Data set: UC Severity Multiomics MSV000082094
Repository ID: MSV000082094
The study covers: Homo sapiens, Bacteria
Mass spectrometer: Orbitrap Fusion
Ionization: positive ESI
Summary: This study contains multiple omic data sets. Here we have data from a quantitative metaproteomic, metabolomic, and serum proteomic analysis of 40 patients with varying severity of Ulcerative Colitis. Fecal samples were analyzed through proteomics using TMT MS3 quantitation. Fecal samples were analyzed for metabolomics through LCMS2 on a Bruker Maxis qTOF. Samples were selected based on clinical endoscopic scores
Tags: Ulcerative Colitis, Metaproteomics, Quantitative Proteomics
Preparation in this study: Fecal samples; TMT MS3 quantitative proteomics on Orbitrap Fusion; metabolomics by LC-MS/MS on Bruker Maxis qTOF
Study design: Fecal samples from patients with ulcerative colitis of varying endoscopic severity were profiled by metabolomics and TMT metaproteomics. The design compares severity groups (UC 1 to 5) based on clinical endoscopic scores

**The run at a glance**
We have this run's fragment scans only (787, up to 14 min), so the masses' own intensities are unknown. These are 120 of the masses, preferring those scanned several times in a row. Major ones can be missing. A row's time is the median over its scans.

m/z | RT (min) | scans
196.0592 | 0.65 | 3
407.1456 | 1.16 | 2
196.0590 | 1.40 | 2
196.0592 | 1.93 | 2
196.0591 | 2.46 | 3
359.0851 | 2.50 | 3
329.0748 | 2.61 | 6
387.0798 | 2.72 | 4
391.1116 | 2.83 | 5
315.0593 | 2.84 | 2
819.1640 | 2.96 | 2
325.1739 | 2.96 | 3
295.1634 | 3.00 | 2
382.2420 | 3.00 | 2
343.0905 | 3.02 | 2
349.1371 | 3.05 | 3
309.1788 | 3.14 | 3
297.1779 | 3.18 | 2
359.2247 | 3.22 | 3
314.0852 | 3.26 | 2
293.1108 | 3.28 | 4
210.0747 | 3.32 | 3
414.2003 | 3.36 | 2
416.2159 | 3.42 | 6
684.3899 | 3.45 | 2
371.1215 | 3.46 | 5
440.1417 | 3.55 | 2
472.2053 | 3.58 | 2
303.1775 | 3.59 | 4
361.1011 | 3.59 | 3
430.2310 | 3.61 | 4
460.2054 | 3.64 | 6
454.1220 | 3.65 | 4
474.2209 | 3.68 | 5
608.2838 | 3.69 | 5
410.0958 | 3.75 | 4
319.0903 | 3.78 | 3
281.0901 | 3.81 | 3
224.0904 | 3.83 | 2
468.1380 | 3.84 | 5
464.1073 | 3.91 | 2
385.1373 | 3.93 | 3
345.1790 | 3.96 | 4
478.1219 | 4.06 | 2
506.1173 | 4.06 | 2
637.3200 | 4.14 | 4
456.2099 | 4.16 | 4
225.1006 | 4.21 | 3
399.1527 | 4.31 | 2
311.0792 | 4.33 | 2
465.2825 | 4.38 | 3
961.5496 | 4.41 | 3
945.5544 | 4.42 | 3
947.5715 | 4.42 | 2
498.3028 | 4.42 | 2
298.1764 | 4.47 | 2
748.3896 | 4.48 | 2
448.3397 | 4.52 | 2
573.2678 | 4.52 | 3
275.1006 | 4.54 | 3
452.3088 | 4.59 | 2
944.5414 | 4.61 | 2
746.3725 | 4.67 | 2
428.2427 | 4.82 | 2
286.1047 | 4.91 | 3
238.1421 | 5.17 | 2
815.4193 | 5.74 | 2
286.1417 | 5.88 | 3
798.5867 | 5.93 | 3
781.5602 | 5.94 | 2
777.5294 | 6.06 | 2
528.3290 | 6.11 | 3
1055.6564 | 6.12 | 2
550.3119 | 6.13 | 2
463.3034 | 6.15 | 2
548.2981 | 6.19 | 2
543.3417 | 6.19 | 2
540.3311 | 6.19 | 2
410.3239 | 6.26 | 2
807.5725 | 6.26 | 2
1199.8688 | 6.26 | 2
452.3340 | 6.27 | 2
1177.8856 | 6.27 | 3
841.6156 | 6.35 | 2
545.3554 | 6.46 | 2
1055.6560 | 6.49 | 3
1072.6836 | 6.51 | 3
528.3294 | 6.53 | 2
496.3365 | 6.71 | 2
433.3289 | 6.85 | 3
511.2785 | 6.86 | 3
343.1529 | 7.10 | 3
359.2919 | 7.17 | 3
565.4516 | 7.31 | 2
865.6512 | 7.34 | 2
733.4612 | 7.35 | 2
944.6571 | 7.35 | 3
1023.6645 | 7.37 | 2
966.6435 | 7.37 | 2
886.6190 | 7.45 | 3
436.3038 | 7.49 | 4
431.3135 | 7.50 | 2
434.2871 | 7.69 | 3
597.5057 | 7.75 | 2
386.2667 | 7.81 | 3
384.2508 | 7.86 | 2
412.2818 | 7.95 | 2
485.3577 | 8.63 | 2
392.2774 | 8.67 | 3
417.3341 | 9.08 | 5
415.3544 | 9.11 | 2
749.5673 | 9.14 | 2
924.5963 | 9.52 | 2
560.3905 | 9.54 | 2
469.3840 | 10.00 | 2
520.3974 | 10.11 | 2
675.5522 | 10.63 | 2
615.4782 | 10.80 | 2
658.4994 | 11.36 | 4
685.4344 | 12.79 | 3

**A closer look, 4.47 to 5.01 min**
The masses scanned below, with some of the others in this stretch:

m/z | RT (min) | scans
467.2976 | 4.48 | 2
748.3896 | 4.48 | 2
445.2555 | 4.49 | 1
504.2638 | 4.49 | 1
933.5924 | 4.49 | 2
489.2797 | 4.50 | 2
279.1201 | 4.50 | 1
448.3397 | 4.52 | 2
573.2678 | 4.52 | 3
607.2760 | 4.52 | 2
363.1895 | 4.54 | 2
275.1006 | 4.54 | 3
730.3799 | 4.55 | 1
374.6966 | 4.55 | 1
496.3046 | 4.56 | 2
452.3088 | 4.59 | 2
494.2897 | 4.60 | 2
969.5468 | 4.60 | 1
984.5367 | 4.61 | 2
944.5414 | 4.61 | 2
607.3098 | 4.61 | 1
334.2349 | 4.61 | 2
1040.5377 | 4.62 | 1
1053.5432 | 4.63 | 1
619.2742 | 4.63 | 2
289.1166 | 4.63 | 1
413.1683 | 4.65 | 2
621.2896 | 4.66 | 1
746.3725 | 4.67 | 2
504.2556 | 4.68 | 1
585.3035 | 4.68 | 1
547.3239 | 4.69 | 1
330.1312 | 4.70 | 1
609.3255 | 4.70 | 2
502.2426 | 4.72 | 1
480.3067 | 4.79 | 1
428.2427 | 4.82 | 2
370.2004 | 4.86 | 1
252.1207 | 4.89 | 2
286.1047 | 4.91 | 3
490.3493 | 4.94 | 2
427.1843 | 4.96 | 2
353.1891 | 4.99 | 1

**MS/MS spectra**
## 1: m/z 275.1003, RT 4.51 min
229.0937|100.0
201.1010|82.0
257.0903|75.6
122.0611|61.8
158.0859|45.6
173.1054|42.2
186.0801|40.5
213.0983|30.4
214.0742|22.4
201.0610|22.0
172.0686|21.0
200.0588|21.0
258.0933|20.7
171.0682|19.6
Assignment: Best ion formula, uncertain: C14H15N2O4+. A better scan would help confirm this.

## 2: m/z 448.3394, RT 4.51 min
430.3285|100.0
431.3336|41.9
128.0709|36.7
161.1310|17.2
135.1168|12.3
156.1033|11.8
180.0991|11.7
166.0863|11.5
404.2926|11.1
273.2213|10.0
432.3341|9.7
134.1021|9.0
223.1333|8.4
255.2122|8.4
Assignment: Composition C27H46NO4+; not identified further.

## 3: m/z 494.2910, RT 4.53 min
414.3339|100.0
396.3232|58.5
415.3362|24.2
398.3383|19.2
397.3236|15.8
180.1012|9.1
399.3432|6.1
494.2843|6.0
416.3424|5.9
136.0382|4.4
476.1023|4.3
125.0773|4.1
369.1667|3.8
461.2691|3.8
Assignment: Ion C27H44NO5S+, likely [M+H]+ of C27H43NO5S; structure open.

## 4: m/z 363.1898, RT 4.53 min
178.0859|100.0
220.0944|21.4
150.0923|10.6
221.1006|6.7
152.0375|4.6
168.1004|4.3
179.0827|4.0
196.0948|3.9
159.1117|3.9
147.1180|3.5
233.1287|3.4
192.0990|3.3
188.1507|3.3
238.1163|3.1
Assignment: Best ion formula, uncertain: C19H27N2O5+. A better scan would help confirm this. Confidence 0.87.
Fragment ions: 178.0859 C10H12NO2+

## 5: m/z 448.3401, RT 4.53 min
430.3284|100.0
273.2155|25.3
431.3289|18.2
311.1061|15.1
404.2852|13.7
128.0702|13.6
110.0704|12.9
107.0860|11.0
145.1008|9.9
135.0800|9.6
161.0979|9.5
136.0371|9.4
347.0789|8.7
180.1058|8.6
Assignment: Best ion formula, uncertain: C27H46NO4+.

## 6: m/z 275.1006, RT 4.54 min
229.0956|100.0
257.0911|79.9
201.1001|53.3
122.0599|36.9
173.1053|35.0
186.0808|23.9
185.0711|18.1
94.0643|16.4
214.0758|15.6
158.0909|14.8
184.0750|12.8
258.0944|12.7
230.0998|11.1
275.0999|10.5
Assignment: Ion C14H15N2O4+, likely [M+H]+ of C14H14N2O4; structure open. Confidence 0.90.
Fragment ions: 94.0643 C6H8N+; 122.0599 C7H8NO+; 184.0750 C12H10NO+ loss of C2H5NO3; 185.0711 C11H9N2O+ loss of C3H6O3; 229.0956 C13H13N2O2+ loss of CH2O2; 257.0911 C14H13N2O3+ loss of H2O; 275.0999 C14H15N2O4+ (precursor)

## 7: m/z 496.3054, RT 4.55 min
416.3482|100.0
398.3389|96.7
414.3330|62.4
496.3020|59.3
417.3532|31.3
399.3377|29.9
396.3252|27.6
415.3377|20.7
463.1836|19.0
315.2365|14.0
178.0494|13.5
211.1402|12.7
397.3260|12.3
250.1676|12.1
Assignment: Unassigned.

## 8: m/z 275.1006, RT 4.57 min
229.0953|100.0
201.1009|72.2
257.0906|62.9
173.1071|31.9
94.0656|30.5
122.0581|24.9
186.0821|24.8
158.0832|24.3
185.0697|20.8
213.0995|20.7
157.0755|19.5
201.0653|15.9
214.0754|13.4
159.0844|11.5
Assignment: Ion C14H15N2O4+, likely [M+H]+ of C14H14N2O4; structure open. Confidence 0.90.
Fragment ions: 94.0656 C6H8N+; 157.0755 C10H9N2+; 158.0832 C10H10N2+•; 173.1071 C11H13N2+; 185.0697 C11H9N2O+ loss of C3H6O3; 201.0653 C11H9N2O2+ loss of C3H6O2; 201.1009 C12H13N2O+ loss of C2H2O3; 257.0906 C14H13N2O3+ loss of H2O

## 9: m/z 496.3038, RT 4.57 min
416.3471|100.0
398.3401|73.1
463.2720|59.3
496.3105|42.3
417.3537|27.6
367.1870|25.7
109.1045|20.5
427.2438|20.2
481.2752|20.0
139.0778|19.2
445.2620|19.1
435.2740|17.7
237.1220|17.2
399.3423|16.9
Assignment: Best ion formula, uncertain: C27H46NO5S+. A better scan would help confirm this.

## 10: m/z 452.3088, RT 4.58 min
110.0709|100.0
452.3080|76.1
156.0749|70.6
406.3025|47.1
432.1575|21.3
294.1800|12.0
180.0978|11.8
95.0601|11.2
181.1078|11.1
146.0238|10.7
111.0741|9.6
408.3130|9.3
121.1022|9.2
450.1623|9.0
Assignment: Ion C24H42N3O5+, likely [M+H]+ of C24H41N3O5; structure open.

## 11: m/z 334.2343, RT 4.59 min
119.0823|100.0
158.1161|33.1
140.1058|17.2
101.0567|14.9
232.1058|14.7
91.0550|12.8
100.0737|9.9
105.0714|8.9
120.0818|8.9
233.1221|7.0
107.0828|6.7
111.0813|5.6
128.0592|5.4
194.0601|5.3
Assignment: Best ion formula, uncertain: C20H32NO3+. A better scan would help confirm this. Much of the strong signal is not assigned to this ion.

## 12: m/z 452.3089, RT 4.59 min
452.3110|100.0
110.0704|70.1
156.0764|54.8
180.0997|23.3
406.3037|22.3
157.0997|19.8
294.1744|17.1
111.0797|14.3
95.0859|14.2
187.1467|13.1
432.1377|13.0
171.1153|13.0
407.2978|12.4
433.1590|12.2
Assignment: Best ion formula, uncertain: C24H42N3O5+.

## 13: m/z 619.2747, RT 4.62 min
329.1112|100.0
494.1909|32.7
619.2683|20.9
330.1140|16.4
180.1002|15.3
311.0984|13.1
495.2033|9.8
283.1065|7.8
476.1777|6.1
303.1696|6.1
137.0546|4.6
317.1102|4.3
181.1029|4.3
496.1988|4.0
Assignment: Ion C33H39N4O8+, likely [M+H]+ of C33H38N4O8; structure open. Confidence 0.90. Class: Tetrapyrroles and derivatives.
Fragment ions: 137.0546 C3H9N2O4+; 180.1002 C8H12N4O+•; 283.1065 C16H15N2O3+; 303.1696 C17H23N2O3+; 311.0984 C12H15N4O6+; 329.1112 C17H17N2O5+; 494.1909 C26H28N3O7+; 619.2683 C33H39N4O8+ (precursor)

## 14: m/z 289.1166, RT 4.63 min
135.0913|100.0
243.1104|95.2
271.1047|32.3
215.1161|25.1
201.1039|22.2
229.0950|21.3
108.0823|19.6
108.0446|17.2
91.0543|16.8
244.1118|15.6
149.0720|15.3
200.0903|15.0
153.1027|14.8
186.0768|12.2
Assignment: Best ion formula, uncertain: C15H17N2O4+. A better scan would help confirm this.

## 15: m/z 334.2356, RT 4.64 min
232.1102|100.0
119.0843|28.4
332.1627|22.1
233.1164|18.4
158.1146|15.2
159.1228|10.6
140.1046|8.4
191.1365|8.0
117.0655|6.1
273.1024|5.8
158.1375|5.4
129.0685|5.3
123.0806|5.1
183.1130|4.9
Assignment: Best ion formula, uncertain: C20H32NO3+.

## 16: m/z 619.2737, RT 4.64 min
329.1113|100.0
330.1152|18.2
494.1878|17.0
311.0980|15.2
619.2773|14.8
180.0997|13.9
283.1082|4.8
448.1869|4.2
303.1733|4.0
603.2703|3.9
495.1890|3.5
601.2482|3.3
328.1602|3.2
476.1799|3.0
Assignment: Ion C33H39N4O8+, likely [M+H]+ of C33H38N4O8; structure open. Confidence 0.91. Class: Tetrapyrroles and derivatives.
Fragment ions: 180.0997 C8H12N4O+•; 311.0980 C12H15N4O6+; 329.1113 C17H17N2O5+; 619.2773 C33H39N4O8+ (precursor)

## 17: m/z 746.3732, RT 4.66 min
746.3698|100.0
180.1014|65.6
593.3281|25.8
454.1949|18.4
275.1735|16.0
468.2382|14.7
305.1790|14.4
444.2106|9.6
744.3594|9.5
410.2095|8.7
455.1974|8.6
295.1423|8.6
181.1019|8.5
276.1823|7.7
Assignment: Not annotated.

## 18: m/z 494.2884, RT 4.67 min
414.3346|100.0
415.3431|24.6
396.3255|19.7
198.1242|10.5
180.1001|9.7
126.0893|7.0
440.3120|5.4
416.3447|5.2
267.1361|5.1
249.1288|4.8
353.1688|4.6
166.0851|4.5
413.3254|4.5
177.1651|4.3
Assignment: Ion C27H44NO5S+, likely [M+H]+ of C27H43NO5S; structure open. A better scan would help confirm this. Confidence 0.74.
Fragment ions: 166.0851 C9H12NO2+; 267.1361 C18H19O2+; 396.3255 C27H42NO+ loss of H2O4S; 414.3346 C27H44NO2+ loss of SO3

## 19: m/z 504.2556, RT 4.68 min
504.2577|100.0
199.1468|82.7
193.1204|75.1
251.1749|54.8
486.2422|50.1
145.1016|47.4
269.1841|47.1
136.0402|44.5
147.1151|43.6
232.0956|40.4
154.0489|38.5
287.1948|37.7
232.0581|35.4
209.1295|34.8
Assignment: No confident match or formula.

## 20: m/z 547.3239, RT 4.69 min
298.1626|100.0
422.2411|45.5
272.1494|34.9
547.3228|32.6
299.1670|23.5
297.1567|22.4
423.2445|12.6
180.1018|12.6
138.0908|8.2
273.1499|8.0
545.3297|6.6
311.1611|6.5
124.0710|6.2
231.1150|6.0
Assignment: Ion C32H43N4O4+, likely [M+H]+ of C32H42N4O4; structure open. A better scan would help confirm this. Confidence 0.71.
Fragment ions: 138.0908 C8H12NO+; 180.1018 C10H14NO2+; 298.1626 C13H22N4O4+•; 422.2411 C25H32N3O3+; 547.3228 C32H43N4O4+ (precursor)

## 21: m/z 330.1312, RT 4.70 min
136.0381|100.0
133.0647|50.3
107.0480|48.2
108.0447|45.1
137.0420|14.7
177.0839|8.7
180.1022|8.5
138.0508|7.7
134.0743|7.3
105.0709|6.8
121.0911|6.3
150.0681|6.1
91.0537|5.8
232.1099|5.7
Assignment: By mass alone: 108.0447 C6H6NO+, 91.0537 C7H7+.

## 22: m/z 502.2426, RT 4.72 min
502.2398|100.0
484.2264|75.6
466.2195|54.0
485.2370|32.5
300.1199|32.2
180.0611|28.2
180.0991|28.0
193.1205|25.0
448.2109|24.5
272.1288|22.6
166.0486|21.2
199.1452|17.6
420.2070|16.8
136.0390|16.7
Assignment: Not annotated.

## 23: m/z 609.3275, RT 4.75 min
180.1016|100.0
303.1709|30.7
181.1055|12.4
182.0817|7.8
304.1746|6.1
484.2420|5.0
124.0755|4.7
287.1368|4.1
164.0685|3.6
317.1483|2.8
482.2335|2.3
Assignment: Ion C33H45N4O7+, likely [M+H]+ of C33H44N4O7; structure open. Confidence 0.87. Class: Tetrapyrroles and derivatives.
Fragment ions: 124.0755 C7H10NO+; 180.1016 C10H14NO2+; 303.1709 C20H21N3+•; 484.2420 C26H34N3O6+

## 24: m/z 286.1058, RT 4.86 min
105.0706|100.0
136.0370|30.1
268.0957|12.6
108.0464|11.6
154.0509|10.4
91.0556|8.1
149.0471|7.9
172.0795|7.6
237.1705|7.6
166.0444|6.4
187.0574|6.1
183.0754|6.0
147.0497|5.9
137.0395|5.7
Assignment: Composition C16H16NO4+; not identified further. A better scan would help confirm this.

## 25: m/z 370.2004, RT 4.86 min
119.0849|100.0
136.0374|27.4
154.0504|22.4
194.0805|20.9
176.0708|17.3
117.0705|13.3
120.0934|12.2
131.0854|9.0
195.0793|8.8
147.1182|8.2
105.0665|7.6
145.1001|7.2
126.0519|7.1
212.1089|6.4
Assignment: By mass alone: 145.1001 C11H13+, 131.0854 C10H11+, 119.0849 C9H11+.

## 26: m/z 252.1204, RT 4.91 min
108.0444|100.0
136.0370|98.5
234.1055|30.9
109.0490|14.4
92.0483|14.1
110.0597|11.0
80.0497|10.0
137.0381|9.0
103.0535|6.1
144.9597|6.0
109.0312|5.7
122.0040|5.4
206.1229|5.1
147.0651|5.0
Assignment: Ion C13H18NO4+, likely [M+H]+ of C13H17NO4; structure open.

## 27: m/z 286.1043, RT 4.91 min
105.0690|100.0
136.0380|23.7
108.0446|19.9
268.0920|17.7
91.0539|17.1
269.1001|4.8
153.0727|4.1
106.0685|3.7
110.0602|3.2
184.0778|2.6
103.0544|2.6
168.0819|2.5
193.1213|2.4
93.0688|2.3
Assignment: Ion C16H16NO4+, likely [M+H]+ of C16H15NO4; structure open. A better scan would help confirm this. Confidence 0.87.
Fragment ions: 91.0539 C7H7+; 105.0690 C8H9+; 108.0446 C6H6NO+; 136.0380 C7H6NO2+

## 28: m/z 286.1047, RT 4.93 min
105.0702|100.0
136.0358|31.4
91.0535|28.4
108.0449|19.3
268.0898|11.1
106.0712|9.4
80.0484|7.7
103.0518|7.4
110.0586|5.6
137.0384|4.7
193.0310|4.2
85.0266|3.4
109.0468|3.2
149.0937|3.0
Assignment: Ion C16H16NO4+, likely [M+H]+ of C16H15NO4; structure open. A better scan would help confirm this. Confidence 0.89.
Fragment ions: 80.0484 C5H6N+; 91.0535 C7H7+; 105.0702 C8H9+; 108.0449 C6H6NO+

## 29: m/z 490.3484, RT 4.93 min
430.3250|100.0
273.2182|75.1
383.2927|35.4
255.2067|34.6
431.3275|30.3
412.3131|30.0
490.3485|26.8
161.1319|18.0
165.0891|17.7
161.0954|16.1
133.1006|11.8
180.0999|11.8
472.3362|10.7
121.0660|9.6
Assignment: Best ion formula, uncertain: C29H48NO5+. A better scan would help confirm this. Much of the strong signal is not assigned to this ion.

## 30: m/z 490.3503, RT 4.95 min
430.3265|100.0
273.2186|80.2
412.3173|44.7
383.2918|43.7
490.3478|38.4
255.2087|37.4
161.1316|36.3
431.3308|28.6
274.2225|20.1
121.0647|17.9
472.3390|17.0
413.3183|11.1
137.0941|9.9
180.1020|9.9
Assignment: By mass alone: 161.1316 C12H17+, 121.0647 C8H9O+.

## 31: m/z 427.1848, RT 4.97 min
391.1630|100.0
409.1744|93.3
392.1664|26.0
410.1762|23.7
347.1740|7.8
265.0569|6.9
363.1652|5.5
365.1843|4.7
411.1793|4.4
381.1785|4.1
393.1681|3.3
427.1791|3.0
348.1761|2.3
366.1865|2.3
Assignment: Ion C23H27N2O6+, likely [M+H]+ of C23H26N2O6; structure open. Confidence 0.95. Class: Diazanaphthalenes.
Fragment ions: 347.1740 C22H23N2O2+ loss of CH4O4; 365.1843 C22H25N2O3+ loss of CH2O3; 381.1785 C22H25N2O4+ loss of CH2O2; 391.1630 C23H23N2O4+ loss of 2 H2O; 409.1744 C23H25N2O5+ loss of H2O

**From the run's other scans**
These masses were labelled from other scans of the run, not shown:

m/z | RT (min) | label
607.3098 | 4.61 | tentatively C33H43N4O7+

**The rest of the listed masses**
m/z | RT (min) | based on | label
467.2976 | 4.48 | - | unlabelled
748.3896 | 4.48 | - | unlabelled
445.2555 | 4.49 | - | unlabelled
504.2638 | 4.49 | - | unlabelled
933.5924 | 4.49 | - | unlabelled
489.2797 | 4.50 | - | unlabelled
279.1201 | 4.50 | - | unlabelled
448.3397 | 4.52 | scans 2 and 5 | probably C27H46NO4+
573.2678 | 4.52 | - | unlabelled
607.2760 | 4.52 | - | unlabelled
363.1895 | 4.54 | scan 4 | tentatively C19H27N2O5+
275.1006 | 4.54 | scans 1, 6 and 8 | probably C14H14N2O4 [M+H]+
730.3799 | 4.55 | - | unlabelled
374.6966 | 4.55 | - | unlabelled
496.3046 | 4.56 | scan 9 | tentatively C27H46NO5S+
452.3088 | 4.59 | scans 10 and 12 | probably C24H41N3O5 [M+H]+
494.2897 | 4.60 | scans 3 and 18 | probably C27H43NO5S [M+H]+
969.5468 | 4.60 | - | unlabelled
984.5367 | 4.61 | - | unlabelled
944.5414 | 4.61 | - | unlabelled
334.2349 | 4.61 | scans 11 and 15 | tentatively C20H32NO3+ (the spectrum may be mixed)
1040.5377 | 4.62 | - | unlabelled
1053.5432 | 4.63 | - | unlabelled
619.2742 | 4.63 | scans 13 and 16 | probably C33H38N4O8 [M+H]+
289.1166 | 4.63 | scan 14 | tentatively C15H17N2O4+
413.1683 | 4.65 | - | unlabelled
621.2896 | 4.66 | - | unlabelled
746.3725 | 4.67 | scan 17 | unlabelled
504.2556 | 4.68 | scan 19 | unlabelled
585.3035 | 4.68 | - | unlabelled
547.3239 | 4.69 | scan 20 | probably C32H42N4O4 [M+H]+
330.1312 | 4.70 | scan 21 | unlabelled
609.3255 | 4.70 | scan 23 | probably C33H44N4O7 [M+H]+
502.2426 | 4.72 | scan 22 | unlabelled
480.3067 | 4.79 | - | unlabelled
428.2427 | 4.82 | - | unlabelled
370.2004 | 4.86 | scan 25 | unlabelled
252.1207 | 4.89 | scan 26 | probably C13H17NO4 [M+H]+
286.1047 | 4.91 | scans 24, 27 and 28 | probably C16H15NO4 [M+H]+
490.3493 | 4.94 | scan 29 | tentatively C29H48NO5+ (the spectrum may be mixed)
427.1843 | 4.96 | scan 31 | probably C23H26N2O6 [M+H]+
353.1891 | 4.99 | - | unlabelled